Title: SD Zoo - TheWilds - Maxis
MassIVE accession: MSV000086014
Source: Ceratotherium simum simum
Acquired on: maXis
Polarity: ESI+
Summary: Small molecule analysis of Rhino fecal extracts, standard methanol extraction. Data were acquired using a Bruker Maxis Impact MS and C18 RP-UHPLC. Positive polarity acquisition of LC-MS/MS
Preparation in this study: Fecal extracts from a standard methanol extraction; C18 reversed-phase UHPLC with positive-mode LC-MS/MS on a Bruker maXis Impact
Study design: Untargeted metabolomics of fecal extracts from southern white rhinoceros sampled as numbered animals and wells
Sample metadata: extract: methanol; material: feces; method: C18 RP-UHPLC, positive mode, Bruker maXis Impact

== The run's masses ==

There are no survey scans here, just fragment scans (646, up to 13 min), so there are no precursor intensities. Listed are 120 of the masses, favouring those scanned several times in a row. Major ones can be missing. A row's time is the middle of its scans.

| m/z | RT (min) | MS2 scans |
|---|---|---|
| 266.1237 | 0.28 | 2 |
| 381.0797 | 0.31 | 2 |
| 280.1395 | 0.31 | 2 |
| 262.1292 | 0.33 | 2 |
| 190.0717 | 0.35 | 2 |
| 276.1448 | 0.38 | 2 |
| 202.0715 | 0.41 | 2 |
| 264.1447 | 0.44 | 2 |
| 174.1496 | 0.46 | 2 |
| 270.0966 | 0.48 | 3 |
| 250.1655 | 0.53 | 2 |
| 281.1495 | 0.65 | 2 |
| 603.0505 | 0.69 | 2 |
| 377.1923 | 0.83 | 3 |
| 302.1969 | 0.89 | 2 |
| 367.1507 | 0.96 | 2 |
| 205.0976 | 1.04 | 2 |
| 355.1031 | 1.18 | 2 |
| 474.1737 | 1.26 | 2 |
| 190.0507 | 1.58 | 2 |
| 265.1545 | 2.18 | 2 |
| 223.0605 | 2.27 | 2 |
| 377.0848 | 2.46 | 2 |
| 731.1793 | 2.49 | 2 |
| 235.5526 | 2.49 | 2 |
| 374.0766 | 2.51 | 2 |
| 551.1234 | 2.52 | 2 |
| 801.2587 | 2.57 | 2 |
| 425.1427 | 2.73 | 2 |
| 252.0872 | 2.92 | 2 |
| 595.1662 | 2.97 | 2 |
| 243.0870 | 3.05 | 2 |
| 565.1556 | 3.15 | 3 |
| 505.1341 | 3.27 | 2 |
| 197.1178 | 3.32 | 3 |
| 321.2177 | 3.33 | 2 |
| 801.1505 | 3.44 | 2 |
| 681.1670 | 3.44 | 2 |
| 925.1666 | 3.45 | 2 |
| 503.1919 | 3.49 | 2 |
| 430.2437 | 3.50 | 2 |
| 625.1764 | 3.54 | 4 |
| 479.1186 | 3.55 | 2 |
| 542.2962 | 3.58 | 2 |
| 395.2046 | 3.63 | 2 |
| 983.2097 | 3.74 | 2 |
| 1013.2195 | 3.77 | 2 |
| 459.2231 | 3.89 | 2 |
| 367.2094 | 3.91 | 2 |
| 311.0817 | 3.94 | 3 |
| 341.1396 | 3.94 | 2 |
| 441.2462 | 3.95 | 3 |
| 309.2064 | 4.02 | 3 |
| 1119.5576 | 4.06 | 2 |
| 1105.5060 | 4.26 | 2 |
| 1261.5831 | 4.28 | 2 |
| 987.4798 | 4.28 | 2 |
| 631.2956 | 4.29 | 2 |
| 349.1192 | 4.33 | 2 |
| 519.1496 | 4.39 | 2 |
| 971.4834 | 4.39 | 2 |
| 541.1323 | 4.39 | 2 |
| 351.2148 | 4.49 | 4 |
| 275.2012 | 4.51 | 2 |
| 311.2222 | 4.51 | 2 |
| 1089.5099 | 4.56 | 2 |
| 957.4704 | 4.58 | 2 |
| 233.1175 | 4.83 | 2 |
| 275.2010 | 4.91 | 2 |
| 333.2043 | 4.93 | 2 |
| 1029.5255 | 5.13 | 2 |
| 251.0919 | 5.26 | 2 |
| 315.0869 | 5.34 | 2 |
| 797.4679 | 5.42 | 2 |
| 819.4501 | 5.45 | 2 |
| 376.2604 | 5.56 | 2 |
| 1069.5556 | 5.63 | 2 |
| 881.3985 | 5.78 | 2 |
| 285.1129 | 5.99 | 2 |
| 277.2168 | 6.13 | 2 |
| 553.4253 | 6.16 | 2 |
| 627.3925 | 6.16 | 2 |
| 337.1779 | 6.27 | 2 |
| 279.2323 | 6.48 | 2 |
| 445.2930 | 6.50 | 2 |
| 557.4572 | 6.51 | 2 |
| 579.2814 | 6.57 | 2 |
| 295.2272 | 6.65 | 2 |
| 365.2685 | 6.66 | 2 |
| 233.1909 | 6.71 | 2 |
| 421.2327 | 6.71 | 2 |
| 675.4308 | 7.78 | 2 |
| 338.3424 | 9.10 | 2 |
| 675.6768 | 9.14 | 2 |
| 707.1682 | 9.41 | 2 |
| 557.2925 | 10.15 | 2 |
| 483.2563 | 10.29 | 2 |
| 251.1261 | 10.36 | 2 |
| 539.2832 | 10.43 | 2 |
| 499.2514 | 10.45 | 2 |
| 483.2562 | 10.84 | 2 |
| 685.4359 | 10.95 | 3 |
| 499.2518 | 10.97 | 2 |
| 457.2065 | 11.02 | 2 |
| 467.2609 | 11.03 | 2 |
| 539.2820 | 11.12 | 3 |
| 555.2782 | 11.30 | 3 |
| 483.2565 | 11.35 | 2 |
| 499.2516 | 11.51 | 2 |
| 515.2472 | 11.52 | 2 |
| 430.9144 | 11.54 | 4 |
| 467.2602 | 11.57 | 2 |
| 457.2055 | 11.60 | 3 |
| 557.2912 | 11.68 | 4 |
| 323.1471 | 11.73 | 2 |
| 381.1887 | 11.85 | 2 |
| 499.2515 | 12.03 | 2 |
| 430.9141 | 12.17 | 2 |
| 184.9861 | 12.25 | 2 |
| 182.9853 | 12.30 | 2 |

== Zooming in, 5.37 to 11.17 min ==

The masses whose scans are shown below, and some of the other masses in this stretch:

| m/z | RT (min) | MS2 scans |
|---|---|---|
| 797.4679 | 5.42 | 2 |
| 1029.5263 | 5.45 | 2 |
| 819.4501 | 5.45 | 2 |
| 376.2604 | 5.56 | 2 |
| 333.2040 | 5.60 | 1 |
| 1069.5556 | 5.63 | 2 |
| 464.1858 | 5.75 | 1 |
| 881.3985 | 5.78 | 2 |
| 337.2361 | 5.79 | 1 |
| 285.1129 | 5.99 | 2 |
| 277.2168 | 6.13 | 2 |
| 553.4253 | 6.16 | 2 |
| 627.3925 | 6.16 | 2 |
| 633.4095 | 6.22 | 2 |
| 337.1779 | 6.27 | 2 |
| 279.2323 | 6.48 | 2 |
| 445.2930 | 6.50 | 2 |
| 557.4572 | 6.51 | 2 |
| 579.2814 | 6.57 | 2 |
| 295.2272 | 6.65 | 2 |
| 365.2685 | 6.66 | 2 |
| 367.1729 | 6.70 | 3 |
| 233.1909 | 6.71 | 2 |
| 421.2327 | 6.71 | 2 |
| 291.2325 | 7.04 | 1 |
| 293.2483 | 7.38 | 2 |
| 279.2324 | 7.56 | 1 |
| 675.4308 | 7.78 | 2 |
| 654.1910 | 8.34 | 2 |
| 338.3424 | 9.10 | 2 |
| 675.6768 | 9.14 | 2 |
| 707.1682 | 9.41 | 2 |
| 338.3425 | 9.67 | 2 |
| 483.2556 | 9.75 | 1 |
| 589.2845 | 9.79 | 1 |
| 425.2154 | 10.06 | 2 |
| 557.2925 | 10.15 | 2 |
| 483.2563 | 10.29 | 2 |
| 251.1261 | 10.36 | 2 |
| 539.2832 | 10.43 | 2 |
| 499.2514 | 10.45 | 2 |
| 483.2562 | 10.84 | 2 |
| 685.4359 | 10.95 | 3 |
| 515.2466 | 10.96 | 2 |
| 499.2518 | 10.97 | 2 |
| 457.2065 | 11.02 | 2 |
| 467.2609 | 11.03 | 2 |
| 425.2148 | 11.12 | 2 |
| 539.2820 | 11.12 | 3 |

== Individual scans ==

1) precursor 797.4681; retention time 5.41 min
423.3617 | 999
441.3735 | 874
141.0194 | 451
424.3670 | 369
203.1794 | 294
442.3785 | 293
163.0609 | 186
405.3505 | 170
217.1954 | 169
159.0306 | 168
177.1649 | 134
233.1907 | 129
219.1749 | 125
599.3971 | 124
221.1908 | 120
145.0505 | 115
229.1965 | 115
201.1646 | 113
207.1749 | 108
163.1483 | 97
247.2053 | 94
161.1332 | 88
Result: The ion is C42H69O14+. Estimated probability 1.00. Class: Prenol lipids.
Peaks: 141.0194 C6H5O4+ | 145.0505 C6H9O4+ | 159.0306 C6H7O5+ | 161.1332 C12H17+ | 163.0609 C6H11O5+ | 163.1483 C12H19+ | 177.1649 C13H21+ | 201.1646 C15H21+ | 207.1749 C14H23O+ | 217.1954 C16H25+ | 219.1749 C15H23O+ | 221.1908 C15H25O+ | 229.1965 C17H25+ | 233.1907 C16H25O+ | 441.3735 C30H49O2+ | 599.3971 C36H55O7+

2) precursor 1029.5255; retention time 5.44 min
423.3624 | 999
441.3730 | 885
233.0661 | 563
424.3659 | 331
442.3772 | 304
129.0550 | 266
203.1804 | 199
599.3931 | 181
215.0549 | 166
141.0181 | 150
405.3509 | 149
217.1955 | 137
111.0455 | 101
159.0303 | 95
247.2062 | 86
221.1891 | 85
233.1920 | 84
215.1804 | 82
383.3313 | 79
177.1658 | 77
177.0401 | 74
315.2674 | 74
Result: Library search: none. Formula: undetermined. Low-mass fragments fit 111.0455 C6H7O2+.

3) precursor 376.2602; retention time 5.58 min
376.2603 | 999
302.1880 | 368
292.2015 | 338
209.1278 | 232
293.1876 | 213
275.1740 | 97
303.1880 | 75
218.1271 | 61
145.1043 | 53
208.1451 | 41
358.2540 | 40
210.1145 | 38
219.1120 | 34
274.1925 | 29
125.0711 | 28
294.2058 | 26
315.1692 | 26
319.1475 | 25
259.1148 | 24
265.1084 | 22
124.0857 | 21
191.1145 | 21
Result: The ion is C21H34N3O3+. A better scan would help confirm this.

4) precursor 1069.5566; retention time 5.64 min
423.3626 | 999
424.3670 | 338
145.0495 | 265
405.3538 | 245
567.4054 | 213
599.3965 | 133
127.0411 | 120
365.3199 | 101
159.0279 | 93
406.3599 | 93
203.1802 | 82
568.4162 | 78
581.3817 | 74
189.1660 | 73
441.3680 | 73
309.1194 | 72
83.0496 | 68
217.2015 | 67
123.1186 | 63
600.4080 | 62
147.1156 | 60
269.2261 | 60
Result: Best ion formula, uncertain: C54H85O21+. This ion alone may not settle the call.

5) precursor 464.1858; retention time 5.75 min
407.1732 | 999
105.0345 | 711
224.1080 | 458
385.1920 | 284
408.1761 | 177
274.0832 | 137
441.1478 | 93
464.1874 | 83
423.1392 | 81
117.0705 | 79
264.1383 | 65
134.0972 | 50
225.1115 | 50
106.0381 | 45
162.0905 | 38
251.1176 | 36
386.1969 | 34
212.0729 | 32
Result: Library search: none. Formula: undetermined. Low-mass fragments fit 134.0972 C9H12N+, 117.0705 C9H9+.

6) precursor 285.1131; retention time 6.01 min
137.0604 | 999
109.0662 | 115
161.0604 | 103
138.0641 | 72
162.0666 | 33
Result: Tentatively 3,9-Dimethoxypterocarpan, COc1ccc2c(c1)OC1c3ccc(OC)cc3OCC21 or a related isomer (C17H16O4, [M+H]+). Estimated probability 0.68.
Peaks: 109.0662 C7H9O+ | 137.0604 C8H9O2+ | 161.0604 C10H9O2+

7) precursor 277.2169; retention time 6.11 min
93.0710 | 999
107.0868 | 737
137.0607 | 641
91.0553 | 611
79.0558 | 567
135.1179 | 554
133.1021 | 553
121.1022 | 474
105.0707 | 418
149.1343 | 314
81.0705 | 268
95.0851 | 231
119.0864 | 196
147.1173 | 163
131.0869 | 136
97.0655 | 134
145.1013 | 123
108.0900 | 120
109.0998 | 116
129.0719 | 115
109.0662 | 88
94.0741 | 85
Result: The ion is C18H29O2+. Estimated probability 1.00.
Peaks: 81.0705 C6H9+ | 91.0553 C7H7+ | 93.0710 C7H9+ | 95.0851 C7H11+ | 97.0655 C6H9O+ | 105.0707 C8H9+ | 107.0868 C8H11+ | 109.0662 C7H9O+ | 119.0864 C9H11+ | 121.1022 C9H13+ | 131.0869 C10H11+ | 133.1021 C10H13+ | 135.1179 C10H15+ | 137.0607 C8H9O2+ | 145.1013 C11H13+ | 147.1173 C11H15+ | 149.1343 C11H17+

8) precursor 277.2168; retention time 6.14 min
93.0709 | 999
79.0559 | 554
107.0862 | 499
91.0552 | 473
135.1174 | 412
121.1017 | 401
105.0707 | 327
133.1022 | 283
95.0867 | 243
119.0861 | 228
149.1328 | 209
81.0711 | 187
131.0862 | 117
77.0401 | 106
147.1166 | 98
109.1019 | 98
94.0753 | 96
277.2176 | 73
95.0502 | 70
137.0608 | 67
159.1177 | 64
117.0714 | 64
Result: The ion is C18H29O2+. Estimated probability 1.00. Class: Fatty Acyls.
Peaks: 81.0711 C6H9+ | 91.0552 C7H7+ | 93.0709 C7H9+ | 95.0502 C6H7O+ | 95.0867 C7H11+ | 105.0707 C8H9+ | 107.0862 C8H11+ | 109.1019 C8H13+ | 117.0714 C9H9+ | 119.0861 C9H11+ | 121.1017 C9H13+ | 131.0862 C10H11+ | 133.1022 C10H13+ | 135.1174 C10H15+ | 137.0608 C8H9O2+ | 149.1328 C11H17+ | 159.1177 C12H15+ | 277.2176 C18H29O2+ (precursor)

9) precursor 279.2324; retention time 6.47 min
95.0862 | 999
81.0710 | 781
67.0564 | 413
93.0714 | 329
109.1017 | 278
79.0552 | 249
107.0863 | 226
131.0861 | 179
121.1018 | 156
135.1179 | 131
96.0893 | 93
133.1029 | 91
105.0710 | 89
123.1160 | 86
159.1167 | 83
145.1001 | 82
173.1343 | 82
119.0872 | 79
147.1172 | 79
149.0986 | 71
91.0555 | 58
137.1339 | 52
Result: The ion is C18H31O2+. Estimated probability 1.00. Class: Fatty Acyls.
Peaks: 79.0552 C6H7+ | 81.0710 C6H9+ | 91.0555 C7H7+ | 93.0714 C7H9+ | 95.0862 C7H11+ | 105.0710 C8H9+ | 107.0863 C8H11+ | 109.1017 C8H13+ | 119.0872 C9H11+ | 121.1018 C9H13+ | 131.0861 C10H11+ | 133.1029 C10H13+ | 135.1179 C10H15+ | 137.1339 C10H17+ | 147.1172 C11H15+

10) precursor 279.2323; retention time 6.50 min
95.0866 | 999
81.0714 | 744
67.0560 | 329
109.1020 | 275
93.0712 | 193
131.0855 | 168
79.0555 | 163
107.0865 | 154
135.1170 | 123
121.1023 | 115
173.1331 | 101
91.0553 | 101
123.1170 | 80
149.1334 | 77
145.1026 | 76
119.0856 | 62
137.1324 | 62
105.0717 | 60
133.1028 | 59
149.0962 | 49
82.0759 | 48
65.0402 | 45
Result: The ion is C18H31O2+. Estimated probability 1.00. Class: Fatty Acyls.
Peaks: 79.0555 C6H7+ | 91.0553 C7H7+ | 93.0712 C7H9+ | 95.0866 C7H11+ | 107.0865 C8H11+ | 109.1020 C8H13+ | 119.0856 C9H11+ | 121.1023 C9H13+ | 123.1170 C9H15+ | 131.0855 C10H11+ | 133.1028 C10H13+ | 135.1170 C10H15+ | 137.1324 C10H17+ | 145.1026 C11H13+ | 149.0962 C10H13O+ | 149.1334 C11H17+

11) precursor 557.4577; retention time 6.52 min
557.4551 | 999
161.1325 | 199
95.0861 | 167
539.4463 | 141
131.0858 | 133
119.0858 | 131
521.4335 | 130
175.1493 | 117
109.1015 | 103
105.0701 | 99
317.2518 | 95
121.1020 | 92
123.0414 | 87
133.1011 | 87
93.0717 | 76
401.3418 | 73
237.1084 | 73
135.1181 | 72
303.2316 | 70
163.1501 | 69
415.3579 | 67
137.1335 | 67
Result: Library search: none. Formula: undetermined. Low-mass fragments fit 137.1335 C10H17+, 135.1181 C10H15+, 131.0858 C10H11+, 121.1020 C9H13+, 119.0858 C9H11+, 109.1015 C8H13+, 105.0701 C8H9+, 95.0861 C7H11+.

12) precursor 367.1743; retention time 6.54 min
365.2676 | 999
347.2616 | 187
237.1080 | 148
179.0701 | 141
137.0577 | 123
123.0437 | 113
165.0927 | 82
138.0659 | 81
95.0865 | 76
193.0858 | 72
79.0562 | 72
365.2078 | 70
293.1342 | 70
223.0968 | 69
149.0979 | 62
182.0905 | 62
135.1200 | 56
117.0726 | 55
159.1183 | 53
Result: Best ion formula, uncertain: C17H28NaO7+. This spectrum alone may not be enough to confirm it. Much of the strong signal is not assigned to this ion.

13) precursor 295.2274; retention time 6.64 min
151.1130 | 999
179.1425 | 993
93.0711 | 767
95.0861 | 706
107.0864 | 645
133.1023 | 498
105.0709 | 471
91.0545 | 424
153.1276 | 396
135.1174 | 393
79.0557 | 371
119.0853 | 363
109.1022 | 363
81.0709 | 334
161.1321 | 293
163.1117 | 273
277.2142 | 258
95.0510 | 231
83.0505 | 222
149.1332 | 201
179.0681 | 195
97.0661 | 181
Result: Ion C18H31O3+, likely [M+H]+ of C18H30O3; structure open. Estimated probability 0.91.
Peaks: 81.0709 C6H9+ | 83.0505 C5H7O+ | 91.0545 C7H7+ | 93.0711 C7H9+ | 95.0861 C7H11+ | 97.0661 C6H9O+ | 105.0709 C8H9+ | 107.0864 C8H11+ | 109.1022 C8H13+ | 119.0853 C9H11+ | 133.1023 C10H13+ | 135.1174 C10H15+ | 149.1332 C11H17+ | 151.1130 C10H15O+ | 153.1276 C10H17O+

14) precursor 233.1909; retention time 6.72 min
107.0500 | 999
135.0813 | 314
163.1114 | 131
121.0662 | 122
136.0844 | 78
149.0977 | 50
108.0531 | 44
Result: The ion is C16H25O+. Estimated probability 1.00.
Peaks: 107.0500 C7H7O+ | 121.0662 C8H9O+ | 135.0813 C9H11O+ (loss of C7H14) | 149.0977 C10H13O+ (loss of C6H12)

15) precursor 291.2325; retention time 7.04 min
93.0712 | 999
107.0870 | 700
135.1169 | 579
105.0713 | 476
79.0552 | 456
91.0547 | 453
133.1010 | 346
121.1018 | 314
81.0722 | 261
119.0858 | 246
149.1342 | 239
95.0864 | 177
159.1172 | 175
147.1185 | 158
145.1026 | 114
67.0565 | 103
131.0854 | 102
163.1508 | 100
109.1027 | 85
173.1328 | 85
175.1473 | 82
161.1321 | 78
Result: The ion is C19H31O2+. Estimated probability 1.00. Class: Fatty Acyls.
Peaks: 79.0552 C6H7+ | 91.0547 C7H7+ | 93.0712 C7H9+ | 95.0864 C7H11+ | 105.0713 C8H9+ | 107.0870 C8H11+ | 109.1027 C8H13+ | 119.0858 C9H11+ | 121.1018 C9H13+ | 131.0854 C10H11+ | 135.1169 C10H15+ | 145.1026 C11H13+ | 147.1185 C11H15+ | 149.1342 C11H17+ | 159.1172 C12H15+ | 173.1328 C13H17+

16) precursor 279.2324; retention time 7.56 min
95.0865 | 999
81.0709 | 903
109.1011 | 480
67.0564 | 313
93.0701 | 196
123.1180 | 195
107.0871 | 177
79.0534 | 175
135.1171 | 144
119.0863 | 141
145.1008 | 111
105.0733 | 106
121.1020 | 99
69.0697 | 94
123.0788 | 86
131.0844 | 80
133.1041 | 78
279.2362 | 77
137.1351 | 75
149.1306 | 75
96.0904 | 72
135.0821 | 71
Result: The ion is C18H31O2+. Estimated probability 1.00.
Peaks: 69.0697 C5H9+ | 81.0709 C6H9+ | 93.0701 C7H9+ | 95.0865 C7H11+ | 107.0871 C8H11+ | 109.1011 C8H13+ | 119.0863 C9H11+ | 121.1020 C9H13+ | 123.1180 C9H15+ | 135.0821 C9H11O+ | 135.1171 C10H15+ | 279.2362 C18H31O2+ (precursor)

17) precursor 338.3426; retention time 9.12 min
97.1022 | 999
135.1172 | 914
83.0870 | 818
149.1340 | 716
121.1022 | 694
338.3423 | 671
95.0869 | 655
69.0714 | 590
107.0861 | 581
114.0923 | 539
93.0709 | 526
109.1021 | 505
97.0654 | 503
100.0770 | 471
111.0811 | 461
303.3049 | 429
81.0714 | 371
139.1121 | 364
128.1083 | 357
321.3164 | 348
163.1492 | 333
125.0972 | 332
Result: The ion is C22H44NO+. Estimated probability 1.00.
Peaks: 83.0870 C6H11+ | 93.0709 C7H9+ | 95.0869 C7H11+ | 97.0654 C6H9O+ | 97.1022 C7H13+ | 100.0770 C5H10NO+ | 107.0861 C8H11+ | 109.1021 C8H13+ | 111.0811 C7H11O+ | 114.0923 C6H12NO+ | 121.1022 C9H13+ | 125.0972 C8H13O+ | 128.1083 C7H14NO+ | 135.1172 C10H15+ | 139.1121 C9H15O+ | 149.1340 C11H17+ | 163.1492 C12H19+ | 321.3164 C22H41O+ (loss of NH3) | 338.3423 C22H44NO+ (precursor)

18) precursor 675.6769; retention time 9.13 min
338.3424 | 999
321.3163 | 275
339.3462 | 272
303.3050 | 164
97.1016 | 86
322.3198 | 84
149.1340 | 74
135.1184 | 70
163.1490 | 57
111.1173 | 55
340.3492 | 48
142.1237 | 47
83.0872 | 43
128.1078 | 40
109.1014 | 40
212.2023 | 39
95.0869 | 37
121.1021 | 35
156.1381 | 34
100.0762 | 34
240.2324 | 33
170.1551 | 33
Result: The ion is C44H87N2O2+. Estimated probability 0.99. Class: Fatty Acyls.
Peaks: 97.1016 C7H13+ | 111.1173 C8H15+ | 135.1184 C10H15+ | 142.1237 C8H16NO+ | 149.1340 C11H17+ | 163.1490 C12H19+ | 321.3163 C22H41O+ | 338.3424 C22H44NO+

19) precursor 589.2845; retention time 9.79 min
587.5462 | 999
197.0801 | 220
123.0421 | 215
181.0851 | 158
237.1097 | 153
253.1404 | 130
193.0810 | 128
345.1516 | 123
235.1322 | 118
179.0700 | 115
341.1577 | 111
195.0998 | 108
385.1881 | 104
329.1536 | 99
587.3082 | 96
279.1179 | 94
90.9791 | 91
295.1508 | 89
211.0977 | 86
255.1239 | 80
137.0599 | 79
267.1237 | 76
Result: Best ion formula, uncertain: C24H41N6O11+. This spectrum alone may not be enough to confirm it. Estimated probability 0.54.
Peaks: 137.0599 C8H9O2+ | 179.0700 C8H9N3O2+• | 181.0851 C6H9N6O+ | 195.0998 C7H11N6O+ | 197.0801 C6H9N6O2+ | 211.0977 C11H15O4+ | 235.1322 C10H15N6O+ | 237.1097 C8H17N2O6+ | 253.1404 C9H21N2O6+ | 255.1239 C13H19O5+ | 267.1237 C14H19O5+ | 345.1516 C11H25N2O10+ | 385.1881 C19H29O8+

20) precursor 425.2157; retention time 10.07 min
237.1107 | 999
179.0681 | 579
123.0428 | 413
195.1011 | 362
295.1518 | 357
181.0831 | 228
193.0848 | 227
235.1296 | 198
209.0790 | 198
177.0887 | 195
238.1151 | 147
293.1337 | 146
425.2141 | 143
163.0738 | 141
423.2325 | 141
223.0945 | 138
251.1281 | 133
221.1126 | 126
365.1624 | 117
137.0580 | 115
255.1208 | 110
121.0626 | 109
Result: Ion C20H34NaO8+, likely [M+Na]+ of C20H34O8; structure open. Estimated probability 0.90.
Peaks: 121.0626 C6H10NaO+ | 123.0428 C5H8NaO2+ | 137.0580 C6H10NaO2+ | 163.0738 C8H12NaO2+ | 177.0887 C9H14NaO2+ | 179.0681 C8H12NaO3+ | 193.0848 C9H14NaO3+ | 195.1011 C9H16NaO3+ | 209.0790 C9H14NaO4+ | 223.0945 C10H16NaO4+ | 237.1107 C11H18NaO4+ | 251.1281 C12H20NaO4+ | 255.1208 C11H20NaO5+ | 425.2141 C20H34NaO8+ (precursor)

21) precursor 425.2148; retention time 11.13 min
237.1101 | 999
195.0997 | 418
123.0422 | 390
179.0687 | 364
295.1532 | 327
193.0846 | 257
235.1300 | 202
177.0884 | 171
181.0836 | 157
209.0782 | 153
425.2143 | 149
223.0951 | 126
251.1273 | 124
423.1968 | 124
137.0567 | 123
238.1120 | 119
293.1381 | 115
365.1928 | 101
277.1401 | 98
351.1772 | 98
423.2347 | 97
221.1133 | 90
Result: Ion C20H34NaO8+, likely [M+Na]+ of C20H34O8; structure open. Estimated probability 0.91.
Peaks: 123.0422 C5H8NaO2+ | 179.0687 C8H12NaO3+ | 193.0846 C9H14NaO3+ | 195.0997 C9H16NaO3+ | 223.0951 C10H16NaO4+ | 237.1101 C11H18NaO4+ | 251.1273 C12H20NaO4+ | 293.1381 C14H22NaO5+ | 295.1532 C14H24NaO5+ | 425.2143 C20H34NaO8+ (precursor)

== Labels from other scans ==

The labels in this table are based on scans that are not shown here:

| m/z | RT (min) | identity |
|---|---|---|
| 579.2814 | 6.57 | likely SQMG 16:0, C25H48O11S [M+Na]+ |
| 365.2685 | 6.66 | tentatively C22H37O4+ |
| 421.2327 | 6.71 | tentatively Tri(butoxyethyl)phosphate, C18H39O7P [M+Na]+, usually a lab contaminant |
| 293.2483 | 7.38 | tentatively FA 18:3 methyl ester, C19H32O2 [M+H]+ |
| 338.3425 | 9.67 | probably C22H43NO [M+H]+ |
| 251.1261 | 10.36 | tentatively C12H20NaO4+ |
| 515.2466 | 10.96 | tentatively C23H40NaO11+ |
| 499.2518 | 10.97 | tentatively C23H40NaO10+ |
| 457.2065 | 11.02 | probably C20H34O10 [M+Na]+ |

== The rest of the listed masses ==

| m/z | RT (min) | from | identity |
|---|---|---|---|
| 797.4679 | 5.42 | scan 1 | C42H69O14+ |
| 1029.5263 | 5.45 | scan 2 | unknown |
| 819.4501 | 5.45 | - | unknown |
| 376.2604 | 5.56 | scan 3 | probably C21H34N3O3+ |
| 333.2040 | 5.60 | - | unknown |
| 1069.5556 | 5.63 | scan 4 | tentatively C54H85O21+ |
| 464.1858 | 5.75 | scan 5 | unknown |
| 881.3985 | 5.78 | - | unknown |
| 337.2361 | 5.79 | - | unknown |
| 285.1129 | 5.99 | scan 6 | tentatively 3,9-Dimethoxypterocarpan or an isomer, C17H16O4 [M+H]+ |
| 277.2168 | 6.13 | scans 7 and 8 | C18H29O2+ |
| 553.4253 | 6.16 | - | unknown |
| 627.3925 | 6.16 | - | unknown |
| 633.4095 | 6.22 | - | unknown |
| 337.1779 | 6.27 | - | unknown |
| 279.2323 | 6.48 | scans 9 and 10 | C18H31O2+ |
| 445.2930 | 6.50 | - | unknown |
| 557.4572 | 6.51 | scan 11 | unknown |
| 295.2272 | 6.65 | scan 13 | probably C18H30O3 [M+H]+ |
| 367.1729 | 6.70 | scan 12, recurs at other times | tentatively C17H28NaO7+ (the spectrum may be mixed) (perhaps background, or a peak's tail) |
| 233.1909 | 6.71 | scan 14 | C16H25O+ |
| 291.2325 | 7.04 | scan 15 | C19H31O2+ |
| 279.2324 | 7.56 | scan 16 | C18H31O2+ |
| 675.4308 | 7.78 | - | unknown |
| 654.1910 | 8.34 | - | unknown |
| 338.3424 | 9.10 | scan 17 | C22H44NO+ |
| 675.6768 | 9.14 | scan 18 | C44H87N2O2+ |
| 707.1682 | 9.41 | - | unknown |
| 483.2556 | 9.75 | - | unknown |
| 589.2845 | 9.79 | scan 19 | tentatively C24H41N6O11+ |
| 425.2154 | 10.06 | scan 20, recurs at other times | probably C20H34O8 [M+Na]+ (perhaps background, or a peak's tail) |
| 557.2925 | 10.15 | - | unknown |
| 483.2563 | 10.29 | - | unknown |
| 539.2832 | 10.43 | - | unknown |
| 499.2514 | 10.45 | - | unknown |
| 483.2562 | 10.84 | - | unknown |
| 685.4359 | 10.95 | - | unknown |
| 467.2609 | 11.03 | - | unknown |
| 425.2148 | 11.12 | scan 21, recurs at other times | probably C20H34O8 [M+Na]+ (perhaps background, or a peak's tail) |
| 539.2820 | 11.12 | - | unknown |